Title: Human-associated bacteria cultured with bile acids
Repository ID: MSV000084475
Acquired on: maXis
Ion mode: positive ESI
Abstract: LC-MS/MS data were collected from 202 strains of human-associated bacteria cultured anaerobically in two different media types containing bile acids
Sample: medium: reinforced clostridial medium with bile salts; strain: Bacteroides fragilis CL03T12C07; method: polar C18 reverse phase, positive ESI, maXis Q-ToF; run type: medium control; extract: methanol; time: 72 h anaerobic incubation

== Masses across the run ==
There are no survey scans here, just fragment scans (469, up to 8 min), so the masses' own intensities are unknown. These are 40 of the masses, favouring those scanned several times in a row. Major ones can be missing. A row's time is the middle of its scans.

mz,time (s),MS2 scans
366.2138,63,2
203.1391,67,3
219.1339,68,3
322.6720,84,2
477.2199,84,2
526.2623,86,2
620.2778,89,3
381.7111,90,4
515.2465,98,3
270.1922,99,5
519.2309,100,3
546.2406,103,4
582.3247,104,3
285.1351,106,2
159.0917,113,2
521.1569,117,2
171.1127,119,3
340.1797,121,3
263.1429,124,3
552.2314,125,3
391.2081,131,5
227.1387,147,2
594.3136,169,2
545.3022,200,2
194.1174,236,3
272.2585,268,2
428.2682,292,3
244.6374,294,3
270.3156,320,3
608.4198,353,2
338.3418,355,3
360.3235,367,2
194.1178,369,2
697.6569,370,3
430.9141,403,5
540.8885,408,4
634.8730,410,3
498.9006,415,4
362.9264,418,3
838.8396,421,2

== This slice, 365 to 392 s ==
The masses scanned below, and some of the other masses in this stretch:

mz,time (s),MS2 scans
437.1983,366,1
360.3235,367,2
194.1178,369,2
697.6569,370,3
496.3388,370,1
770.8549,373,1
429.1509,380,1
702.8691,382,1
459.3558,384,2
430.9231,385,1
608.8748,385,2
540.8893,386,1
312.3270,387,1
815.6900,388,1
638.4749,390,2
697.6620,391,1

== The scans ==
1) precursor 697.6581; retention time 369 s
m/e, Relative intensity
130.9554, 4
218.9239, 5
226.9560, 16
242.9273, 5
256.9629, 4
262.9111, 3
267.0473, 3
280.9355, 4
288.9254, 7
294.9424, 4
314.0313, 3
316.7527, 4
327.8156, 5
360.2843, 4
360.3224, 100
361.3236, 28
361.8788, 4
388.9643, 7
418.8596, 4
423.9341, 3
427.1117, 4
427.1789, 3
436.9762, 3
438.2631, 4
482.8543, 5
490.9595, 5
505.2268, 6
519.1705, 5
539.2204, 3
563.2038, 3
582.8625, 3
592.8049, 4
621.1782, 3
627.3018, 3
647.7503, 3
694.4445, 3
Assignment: Best ion formula, uncertain: C44H86N2NaO2+. A better scan would help confirm this.
Annotated peaks:
- 360.3224: C22H43NNaO+

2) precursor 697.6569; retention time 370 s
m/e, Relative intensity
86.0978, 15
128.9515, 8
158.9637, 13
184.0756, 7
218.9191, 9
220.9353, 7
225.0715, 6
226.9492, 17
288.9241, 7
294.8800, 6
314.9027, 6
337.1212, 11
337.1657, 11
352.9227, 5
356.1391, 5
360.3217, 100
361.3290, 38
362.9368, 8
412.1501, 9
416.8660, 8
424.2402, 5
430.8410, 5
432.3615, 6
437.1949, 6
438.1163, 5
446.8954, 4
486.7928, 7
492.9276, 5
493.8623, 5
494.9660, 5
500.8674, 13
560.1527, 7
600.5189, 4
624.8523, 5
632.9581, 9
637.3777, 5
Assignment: Ion formula C44H86N2NaO2+; adduct and structure open. A better scan would help confirm this.

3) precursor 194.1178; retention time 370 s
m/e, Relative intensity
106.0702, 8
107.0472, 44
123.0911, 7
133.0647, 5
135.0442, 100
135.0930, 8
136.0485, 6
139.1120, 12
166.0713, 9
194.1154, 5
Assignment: Ion formula C11H16NO2+; adduct and structure open. A better scan would help confirm this.
Annotated peaks:
- 133.0647: C9H9O+ (loss of C2H7NO)
- 135.0442: C8H7O2+ (loss of C3H9N)
- 139.1120: C9H15O+ (loss of C2HNO)
- 194.1154: C11H16NO2+ (precursor)
Candidates, with the chance of each:
- 0.13 (4-carboxyphenyl)methyl-trimethylazanium, C[N+](C)(C)Cc1ccc(C(=O)O)cc1 as [M]+
- 0.03 2-phenyl-2-(trimethylazaniumyl)acetate, C[N+](C)(C)C(C(=O)[O-])c1ccccc1 as [M+H]+
- 0.03 C[N+](C)(C)CC(=O)c1ccc(O)cc1 as [M]+ (in silico)
- 0.81 something else

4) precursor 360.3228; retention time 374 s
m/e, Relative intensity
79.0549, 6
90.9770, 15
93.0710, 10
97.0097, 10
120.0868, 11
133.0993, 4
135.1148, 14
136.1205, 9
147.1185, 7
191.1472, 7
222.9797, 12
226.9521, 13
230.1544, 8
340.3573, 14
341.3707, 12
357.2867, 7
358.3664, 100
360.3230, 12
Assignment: Ion formula C22H43NNaO+; adduct and structure open. This ion alone may not settle the call. Much of the strong signal is not assigned to this ion.

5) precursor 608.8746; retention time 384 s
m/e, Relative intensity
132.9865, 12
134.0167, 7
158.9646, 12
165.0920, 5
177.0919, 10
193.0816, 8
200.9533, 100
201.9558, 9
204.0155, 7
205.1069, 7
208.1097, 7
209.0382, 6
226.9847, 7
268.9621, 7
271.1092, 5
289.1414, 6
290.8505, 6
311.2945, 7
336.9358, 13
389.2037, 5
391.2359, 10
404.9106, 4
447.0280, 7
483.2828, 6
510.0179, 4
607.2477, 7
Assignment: Reads as inorganic or metal-containing ion. A better scan would help confirm this.

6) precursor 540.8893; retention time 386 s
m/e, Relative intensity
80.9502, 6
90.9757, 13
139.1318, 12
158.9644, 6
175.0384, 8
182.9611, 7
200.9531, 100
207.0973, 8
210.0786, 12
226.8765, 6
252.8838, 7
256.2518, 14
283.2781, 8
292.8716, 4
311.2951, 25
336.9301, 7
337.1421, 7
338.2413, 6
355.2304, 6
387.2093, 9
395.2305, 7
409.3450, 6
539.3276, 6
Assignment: Reads as inorganic or metal-containing ion. A better scan would help confirm this.

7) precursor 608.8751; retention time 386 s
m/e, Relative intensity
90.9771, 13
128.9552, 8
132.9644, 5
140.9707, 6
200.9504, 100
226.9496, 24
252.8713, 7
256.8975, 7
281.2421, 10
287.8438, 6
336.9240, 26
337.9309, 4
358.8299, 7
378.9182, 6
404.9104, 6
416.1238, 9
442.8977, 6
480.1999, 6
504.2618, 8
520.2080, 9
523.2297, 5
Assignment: Reads as inorganic or metal-containing ion.

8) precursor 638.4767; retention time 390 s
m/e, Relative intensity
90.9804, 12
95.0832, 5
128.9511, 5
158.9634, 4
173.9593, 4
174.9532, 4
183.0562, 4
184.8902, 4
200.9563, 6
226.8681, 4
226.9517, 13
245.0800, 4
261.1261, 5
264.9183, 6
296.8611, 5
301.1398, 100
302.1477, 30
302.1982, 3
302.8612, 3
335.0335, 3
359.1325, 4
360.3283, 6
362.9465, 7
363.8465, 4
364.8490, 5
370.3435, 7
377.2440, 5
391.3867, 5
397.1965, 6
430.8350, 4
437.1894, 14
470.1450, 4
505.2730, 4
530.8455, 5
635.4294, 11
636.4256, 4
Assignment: Tentatively the lipid PA 30:0 (C33H65O8P, [M+NH4]+).
Annotated peaks:
- 301.1398: C11H26O7P+
- 377.2440: C19H38O5P+
- 397.1965: C17H34O8P+

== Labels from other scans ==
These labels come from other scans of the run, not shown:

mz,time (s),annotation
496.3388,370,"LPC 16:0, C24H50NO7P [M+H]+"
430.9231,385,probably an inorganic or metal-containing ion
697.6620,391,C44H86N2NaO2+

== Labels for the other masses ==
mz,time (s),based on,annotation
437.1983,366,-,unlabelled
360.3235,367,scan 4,probably C22H43NNaO+ (the spectrum may be mixed)
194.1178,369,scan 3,probably C11H16NO2+
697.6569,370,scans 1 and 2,tentatively C44H86N2NaO2+
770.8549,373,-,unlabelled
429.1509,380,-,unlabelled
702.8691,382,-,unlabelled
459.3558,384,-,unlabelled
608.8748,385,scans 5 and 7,probably an inorganic or metal-containing ion
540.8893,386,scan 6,probably an inorganic or metal-containing ion
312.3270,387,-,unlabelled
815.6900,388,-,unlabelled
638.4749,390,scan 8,"tentatively PA 30:0, C33H65O8P [M+NH4]+"